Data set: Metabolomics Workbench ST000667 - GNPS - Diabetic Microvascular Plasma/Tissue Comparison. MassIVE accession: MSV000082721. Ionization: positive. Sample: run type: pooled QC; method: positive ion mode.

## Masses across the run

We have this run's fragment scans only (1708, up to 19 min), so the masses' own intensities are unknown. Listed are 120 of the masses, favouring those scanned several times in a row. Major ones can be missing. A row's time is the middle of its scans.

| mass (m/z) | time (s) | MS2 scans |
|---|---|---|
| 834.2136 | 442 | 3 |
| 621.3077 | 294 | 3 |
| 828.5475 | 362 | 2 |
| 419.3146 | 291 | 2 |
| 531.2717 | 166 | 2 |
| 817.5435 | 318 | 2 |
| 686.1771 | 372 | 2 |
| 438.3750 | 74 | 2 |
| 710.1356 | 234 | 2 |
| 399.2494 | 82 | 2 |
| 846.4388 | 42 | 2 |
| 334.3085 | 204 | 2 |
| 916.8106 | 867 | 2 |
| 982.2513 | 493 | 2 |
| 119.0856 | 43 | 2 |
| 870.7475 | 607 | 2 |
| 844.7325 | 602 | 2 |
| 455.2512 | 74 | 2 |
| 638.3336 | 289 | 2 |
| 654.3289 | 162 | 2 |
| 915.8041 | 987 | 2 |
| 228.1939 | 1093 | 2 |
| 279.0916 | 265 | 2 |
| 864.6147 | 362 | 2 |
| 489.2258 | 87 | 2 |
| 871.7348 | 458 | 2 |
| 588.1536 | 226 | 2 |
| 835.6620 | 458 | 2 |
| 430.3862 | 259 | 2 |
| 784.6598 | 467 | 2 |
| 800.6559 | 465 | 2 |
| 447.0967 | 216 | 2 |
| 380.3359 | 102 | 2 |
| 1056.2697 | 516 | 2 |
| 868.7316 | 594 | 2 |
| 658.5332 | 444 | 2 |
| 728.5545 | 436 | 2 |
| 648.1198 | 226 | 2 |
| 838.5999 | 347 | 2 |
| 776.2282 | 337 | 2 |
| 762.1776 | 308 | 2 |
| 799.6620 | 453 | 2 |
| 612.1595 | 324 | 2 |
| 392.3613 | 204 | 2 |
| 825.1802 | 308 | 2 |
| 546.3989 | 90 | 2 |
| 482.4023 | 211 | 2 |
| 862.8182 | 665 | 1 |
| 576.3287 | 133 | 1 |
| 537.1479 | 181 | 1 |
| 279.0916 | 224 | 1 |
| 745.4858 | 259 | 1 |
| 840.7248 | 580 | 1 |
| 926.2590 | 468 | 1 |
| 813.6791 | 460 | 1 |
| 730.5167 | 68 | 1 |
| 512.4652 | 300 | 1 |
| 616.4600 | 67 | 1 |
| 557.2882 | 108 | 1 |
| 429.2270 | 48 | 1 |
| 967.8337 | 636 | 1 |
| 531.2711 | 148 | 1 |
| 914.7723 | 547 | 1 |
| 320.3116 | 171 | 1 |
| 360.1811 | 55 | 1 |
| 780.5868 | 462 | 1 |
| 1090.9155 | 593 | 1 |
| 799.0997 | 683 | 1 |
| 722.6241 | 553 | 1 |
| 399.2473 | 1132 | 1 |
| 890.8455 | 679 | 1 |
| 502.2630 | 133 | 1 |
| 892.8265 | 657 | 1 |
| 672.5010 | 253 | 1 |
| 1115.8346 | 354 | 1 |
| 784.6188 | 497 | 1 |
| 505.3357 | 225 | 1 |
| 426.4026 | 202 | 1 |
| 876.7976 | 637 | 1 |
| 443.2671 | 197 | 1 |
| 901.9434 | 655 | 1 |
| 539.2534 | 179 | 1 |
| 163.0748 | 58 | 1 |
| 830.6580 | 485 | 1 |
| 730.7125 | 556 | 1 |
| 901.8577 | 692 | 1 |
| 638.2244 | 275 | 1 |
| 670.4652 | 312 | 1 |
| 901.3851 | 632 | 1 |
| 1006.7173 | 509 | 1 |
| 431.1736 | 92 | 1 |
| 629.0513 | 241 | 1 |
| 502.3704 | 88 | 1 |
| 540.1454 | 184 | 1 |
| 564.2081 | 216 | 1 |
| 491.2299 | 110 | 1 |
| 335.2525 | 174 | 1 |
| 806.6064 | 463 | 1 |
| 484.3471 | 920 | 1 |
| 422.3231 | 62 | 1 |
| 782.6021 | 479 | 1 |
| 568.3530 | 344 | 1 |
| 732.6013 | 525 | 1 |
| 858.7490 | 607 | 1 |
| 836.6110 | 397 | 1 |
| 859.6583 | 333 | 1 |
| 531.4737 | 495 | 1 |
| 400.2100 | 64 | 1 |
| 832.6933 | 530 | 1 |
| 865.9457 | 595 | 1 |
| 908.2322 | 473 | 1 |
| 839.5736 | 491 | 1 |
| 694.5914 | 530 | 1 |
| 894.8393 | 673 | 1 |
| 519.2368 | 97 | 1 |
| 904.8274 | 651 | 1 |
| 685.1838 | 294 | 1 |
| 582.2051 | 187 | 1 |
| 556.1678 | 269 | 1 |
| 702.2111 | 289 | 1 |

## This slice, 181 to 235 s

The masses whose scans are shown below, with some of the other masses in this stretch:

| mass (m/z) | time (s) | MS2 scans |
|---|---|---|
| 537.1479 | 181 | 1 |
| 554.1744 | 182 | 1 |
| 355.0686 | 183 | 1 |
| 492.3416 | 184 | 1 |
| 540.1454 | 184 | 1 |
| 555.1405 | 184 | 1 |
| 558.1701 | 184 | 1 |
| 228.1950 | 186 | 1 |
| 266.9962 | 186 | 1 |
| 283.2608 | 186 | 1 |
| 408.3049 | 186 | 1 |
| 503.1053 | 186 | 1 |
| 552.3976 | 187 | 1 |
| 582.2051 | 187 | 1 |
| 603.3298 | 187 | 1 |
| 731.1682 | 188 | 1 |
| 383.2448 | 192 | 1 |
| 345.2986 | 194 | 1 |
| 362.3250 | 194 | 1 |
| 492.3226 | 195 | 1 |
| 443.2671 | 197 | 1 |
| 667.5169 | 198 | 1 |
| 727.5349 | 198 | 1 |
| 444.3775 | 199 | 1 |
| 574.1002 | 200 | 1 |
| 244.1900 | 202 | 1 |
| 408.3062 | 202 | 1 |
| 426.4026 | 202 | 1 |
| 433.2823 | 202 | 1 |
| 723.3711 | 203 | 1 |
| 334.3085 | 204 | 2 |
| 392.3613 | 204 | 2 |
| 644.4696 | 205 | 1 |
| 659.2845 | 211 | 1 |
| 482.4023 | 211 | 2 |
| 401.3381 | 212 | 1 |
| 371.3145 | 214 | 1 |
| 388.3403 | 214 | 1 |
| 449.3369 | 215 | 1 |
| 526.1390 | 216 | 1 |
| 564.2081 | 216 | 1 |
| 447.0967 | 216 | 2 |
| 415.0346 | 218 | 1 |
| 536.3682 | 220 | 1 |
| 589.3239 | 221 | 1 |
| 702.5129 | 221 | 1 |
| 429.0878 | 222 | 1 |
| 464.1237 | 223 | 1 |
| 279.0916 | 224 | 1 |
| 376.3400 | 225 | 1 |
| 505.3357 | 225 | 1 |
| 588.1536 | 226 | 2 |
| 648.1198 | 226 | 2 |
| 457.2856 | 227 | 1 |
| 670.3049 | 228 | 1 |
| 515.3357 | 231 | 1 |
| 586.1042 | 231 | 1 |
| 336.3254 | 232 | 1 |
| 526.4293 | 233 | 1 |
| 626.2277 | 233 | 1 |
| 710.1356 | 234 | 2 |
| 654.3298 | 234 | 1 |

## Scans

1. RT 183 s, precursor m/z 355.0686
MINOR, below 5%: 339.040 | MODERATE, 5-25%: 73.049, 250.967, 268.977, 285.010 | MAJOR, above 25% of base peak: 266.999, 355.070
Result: Likely siloxane background ion. May be an in-source fragment. Confidence 0.95.

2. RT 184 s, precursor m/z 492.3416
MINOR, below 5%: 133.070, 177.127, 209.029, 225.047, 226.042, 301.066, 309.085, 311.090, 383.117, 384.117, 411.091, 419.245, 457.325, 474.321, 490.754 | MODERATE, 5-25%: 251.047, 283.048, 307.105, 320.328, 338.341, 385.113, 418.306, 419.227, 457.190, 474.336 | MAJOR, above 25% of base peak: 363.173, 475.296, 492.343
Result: Ion formula C25H51NO6P+; adduct and structure open.

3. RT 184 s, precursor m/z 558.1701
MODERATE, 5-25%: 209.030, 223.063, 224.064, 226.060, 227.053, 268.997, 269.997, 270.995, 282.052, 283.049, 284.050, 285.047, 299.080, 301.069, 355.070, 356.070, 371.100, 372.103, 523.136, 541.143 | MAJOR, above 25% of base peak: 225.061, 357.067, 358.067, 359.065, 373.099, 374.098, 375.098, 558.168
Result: Mass differences fit NH3 to 541.143, H2O + NH3 to 523.136. Tentative formulas, best first: C27H32N3O6S2+, score 0.12.

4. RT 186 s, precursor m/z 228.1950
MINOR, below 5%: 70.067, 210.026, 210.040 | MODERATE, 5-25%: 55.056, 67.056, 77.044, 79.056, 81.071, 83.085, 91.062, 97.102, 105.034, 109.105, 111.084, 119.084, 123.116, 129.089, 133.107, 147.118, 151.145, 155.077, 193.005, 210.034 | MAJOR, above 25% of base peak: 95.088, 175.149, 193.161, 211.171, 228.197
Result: Ion formula C13H26NO2+; adduct and structure open. This scan alone may not settle the call.

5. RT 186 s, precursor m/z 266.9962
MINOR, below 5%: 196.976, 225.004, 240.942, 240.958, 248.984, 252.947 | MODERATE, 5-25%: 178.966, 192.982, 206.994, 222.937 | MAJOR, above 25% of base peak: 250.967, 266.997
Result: Likely inorganic or metal-containing ion. Confidence 0.80.

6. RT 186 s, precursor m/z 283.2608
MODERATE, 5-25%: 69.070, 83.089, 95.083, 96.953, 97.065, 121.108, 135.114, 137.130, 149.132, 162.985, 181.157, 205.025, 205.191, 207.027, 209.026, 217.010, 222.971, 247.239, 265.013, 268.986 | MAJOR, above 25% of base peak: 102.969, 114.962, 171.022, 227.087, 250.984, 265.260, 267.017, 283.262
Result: Ion formula C18H35O2+; adduct and structure open. This scan alone may not settle the call. Some main peaks are unassigned, so the spectrum may be mixed.

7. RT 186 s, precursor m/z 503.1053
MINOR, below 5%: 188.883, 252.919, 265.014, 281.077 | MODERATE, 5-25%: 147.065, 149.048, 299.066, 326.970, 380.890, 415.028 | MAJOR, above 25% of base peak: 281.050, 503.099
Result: Likely siloxane background ion. Confidence 0.95.

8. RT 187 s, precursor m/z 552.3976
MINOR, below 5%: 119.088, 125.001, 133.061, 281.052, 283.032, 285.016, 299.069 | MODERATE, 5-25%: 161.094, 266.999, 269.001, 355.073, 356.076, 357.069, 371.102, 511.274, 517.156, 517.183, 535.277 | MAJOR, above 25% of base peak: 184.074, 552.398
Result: Probably LPC 20:0 or its isomer PC O-20:0, C28H58NO7P, as [M+H]+. Confidence 0.76.
Assigned peaks: 125.001 C2H6O4P+; 184.074 C5H15NO4P+; 552.398 precursor

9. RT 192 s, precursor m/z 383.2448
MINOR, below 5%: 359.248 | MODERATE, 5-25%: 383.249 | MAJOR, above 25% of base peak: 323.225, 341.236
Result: Mass differences fit C2H2O to 341.236, C2H4O2 to 323.225.

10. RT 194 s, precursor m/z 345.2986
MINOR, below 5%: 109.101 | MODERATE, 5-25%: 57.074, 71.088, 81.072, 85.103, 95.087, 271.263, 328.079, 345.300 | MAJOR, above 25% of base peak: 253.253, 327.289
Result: Tentatively the lipid MG 17:0 (C20H40O4, [M+H]+). Confidence 0.62.
Assigned peaks: 109.101 C8H13+; 253.253 C17H33O+; 271.263 C17H35O2+; 327.289 C20H39O3+; 345.300 precursor

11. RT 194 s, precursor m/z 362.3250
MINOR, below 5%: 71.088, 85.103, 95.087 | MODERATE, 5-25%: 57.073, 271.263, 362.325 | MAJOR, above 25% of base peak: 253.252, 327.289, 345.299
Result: Elutes with scan 10, and together they fit one molecule, C20H40O4, as [M+H]+ there and [M+NH4]+ here. Probably MG 17:0, C20H40O4, as [M+NH4]+. Confidence 0.83.
Assigned peaks: 253.252 C17H33O+; 271.263 C17H35O2+; 327.289 C20H39O3+; 345.299 C20H41O4+; 362.325 precursor

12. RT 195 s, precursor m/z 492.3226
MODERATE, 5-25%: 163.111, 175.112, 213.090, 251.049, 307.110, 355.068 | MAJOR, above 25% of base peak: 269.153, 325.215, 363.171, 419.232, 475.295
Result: Tentative formulas, best first: C28H47NO4P+, score 0.68. Assuming C28H47NO4P+: assigned ions: 475.295 C28H44O4P+, 419.232 C24H36O4P+, 363.171 C20H28O4P+, 307.110 C16H20O4P+, 175.112 C12H15O+, 163.111 C11H15O+.

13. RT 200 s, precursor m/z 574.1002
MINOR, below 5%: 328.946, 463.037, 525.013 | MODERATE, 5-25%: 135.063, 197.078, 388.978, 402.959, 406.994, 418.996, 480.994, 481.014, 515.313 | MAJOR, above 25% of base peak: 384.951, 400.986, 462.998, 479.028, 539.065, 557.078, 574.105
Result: Mass differences fit NH3 to 557.078, H2O + NH3 to 539.065.

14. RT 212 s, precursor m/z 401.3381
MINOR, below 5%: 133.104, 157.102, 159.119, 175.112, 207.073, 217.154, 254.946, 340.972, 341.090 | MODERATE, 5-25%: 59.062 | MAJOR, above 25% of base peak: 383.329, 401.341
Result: Ion formula C27H45O2+; adduct and structure open. Confidence 0.97.
Assigned peaks: 157.102 C12H13+; 175.112 C12H15O+; 383.329 C27H43O+; 401.341 precursor

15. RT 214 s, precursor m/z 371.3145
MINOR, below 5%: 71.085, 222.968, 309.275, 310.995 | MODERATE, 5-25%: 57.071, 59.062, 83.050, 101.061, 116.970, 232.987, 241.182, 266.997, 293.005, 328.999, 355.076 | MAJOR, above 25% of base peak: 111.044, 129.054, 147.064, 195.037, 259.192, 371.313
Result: Tentatively Di(2-ethylhexyl) adipate, CCCCC(CC)COC(=O)CCCCC(=O)OCC(CC)CCCC (C22H42O4, [M+H]+). Confidence 0.53. Class: Fatty Acyls.
Assigned peaks: 83.050 C5H7O+; 101.061 C5H9O2+; 111.044 C6H7O2+; 129.054 C6H9O3+; 147.064 C6H11O4+; 259.192 C14H27O4+; 371.313 precursor
Ranked candidates for C22H42O4 [M+H]+: Di(2-ethylhexyl) adipate, CCCCC(CC)COC(=O)CCCCC(=O)OCC(CC)CCCC, p=0.53; Dioctyl adipate, CCCCCCCCOC(=O)CCCCC(=O)OCCCCCCCC, p=0.05; other, p=0.42

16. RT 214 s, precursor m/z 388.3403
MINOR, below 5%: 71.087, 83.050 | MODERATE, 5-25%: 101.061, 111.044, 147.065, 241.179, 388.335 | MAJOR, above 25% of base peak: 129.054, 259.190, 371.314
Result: Appears at about the same time as scan 15, and the two masses fit one molecule, C22H42O4, as [M+H]+ there and [M+NH4]+ here. So this ion is probably C22H46NO4+.
Assigned peaks: 71.087 C5H11+; 83.050 C5H7O+; 101.061 C5H9O2+; 111.044 C6H7O2+; 129.054 C6H9O3+; 147.065 C6H11O4+; 259.190 C14H27O4+; 371.314 C22H43O4+

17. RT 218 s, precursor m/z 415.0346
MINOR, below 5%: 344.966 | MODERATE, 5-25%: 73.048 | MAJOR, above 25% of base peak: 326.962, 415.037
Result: Best ion formula, uncertain: C23H12O6P+. May be an in-source fragment.

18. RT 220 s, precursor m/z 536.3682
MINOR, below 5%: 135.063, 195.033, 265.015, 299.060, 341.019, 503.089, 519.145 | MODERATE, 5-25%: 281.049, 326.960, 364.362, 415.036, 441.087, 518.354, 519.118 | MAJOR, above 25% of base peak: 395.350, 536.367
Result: [M+H]+ of LPE 22:1, C27H54NO7P (rule-based lipid annotation).
Assigned peaks: 395.350 C25H47O3+; 536.367 precursor

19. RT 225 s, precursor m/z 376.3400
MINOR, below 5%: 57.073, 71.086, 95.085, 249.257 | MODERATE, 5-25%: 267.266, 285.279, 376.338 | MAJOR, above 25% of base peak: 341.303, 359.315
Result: C21H46NO4+; most likely C21H42O4 as [M+NH4]+. No structure assigned. Confidence 1.00.
Assigned peaks: 71.086 C5H11+; 267.266 C18H35O+; 285.279 C18H37O2+; 341.303 C21H41O3+; 359.315 C21H43O4+; 376.338 precursor

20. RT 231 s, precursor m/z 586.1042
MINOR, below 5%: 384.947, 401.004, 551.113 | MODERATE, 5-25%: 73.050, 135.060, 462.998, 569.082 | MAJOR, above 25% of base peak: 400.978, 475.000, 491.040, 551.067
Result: Mass differences fit NH3 to 569.082, H2O + NH3 to 551.067.

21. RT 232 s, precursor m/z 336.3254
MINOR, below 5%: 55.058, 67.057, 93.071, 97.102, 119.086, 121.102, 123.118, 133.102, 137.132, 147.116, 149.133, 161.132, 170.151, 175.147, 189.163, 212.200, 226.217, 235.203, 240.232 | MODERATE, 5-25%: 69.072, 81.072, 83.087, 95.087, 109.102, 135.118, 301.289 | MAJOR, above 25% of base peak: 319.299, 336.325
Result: Ion formula C22H42NO+; adduct and structure open. Confidence 0.99.
Assigned peaks: 97.102 C7H13+; 109.102 C8H13+; 121.102 C9H13+; 123.118 C9H15+; 133.102 C10H13+; 137.132 C10H17+; 147.116 C11H15+; 149.133 C11H17+; 161.132 C12H17+; 240.232 C15H30NO+; 301.289 C22H37+; 319.299 C22H39O+; 336.325 precursor

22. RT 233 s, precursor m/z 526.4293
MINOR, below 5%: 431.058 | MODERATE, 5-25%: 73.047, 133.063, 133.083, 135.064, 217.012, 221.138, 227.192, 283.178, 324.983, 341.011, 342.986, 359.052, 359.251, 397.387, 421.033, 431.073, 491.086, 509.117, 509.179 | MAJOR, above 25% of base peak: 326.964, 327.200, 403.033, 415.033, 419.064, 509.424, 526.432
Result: Best ion formula, uncertain: C27H60NO8+. This spectrum alone may not be enough to confirm it. Some main peaks are unassigned, so the spectrum may be mixed.

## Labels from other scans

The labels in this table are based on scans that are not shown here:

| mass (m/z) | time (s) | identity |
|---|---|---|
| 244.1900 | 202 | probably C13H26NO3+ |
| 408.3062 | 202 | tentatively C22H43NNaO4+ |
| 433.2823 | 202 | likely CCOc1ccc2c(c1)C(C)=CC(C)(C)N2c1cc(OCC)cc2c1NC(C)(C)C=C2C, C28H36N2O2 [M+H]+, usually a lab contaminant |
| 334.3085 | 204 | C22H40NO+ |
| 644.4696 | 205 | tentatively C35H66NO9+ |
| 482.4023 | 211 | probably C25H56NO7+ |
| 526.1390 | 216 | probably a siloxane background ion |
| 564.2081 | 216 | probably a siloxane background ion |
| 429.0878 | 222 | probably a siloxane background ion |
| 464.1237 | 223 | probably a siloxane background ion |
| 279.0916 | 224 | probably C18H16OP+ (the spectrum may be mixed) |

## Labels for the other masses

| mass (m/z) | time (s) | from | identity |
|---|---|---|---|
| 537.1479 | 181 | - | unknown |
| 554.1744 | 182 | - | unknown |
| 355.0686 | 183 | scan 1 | probably a siloxane background ion |
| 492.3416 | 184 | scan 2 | probably C25H51NO6P+ |
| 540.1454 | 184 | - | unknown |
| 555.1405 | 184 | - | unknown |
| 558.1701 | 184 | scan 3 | unknown |
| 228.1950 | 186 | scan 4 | probably C13H26NO2+ |
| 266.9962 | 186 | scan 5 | probably an inorganic or metal-containing ion |
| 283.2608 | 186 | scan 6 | probably C18H35O2+ (the spectrum may be mixed) |
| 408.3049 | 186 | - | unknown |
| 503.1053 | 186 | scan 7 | probably a siloxane background ion |
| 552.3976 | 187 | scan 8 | likely LPC 20:0 or its isomer PC O-20:0, C28H58NO7P [M+H]+, often an added standard |
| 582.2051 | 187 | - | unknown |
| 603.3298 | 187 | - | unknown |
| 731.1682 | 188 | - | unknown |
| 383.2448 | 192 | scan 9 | unknown |
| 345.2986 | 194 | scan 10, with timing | probably [M+H]+ of the molecule that gives 362.3250 (likely MG 17:0) |
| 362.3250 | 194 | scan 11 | likely MG 17:0, C20H40O4 [M+NH4]+ |
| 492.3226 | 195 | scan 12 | unknown |
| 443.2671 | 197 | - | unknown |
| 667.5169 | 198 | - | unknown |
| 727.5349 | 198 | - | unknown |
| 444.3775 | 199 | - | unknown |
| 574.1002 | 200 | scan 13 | unknown |
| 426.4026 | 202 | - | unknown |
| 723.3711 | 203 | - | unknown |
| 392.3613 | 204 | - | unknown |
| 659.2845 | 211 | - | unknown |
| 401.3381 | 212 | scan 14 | C27H45O2+ |
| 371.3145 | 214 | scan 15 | tentatively Di(2-ethylhexyl) adipate, C22H42O4 [M+H]+, usually a lab contaminant |
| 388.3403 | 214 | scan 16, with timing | probably [M+NH4]+ of the molecule that gives 371.3145 (tentatively Di(2-ethylhexyl) adipate), usually a lab contaminant |
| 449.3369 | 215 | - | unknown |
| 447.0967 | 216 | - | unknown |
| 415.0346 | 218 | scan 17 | tentatively C23H12O6P+ |
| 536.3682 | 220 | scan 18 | LPE 22:1, C27H54NO7P [M+H]+ |
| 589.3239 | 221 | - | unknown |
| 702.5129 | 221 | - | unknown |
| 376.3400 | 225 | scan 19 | probably C21H42O4 [M+NH4]+ |
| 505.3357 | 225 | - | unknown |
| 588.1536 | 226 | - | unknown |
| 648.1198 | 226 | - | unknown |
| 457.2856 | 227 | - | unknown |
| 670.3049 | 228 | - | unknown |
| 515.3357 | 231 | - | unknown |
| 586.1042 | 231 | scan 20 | unknown |
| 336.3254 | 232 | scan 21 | C22H42NO+ |
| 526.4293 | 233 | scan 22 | tentatively C27H60NO8+ (the spectrum may be mixed) |
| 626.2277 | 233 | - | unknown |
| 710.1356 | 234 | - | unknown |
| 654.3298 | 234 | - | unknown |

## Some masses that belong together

- At 194 s, 2 masses probably come from one molecule, likely MG 17:0 (C20H40O4): 362.3250 [M+NH4]+ and 345.2986 [M+H]+.
- At 214 s, 2 masses probably come from one molecule, tentatively Di(2-ethylhexyl) adipate (C22H42O4), usually a lab contaminant: 371.3145 [M+H]+ and 388.3403 [M+NH4]+.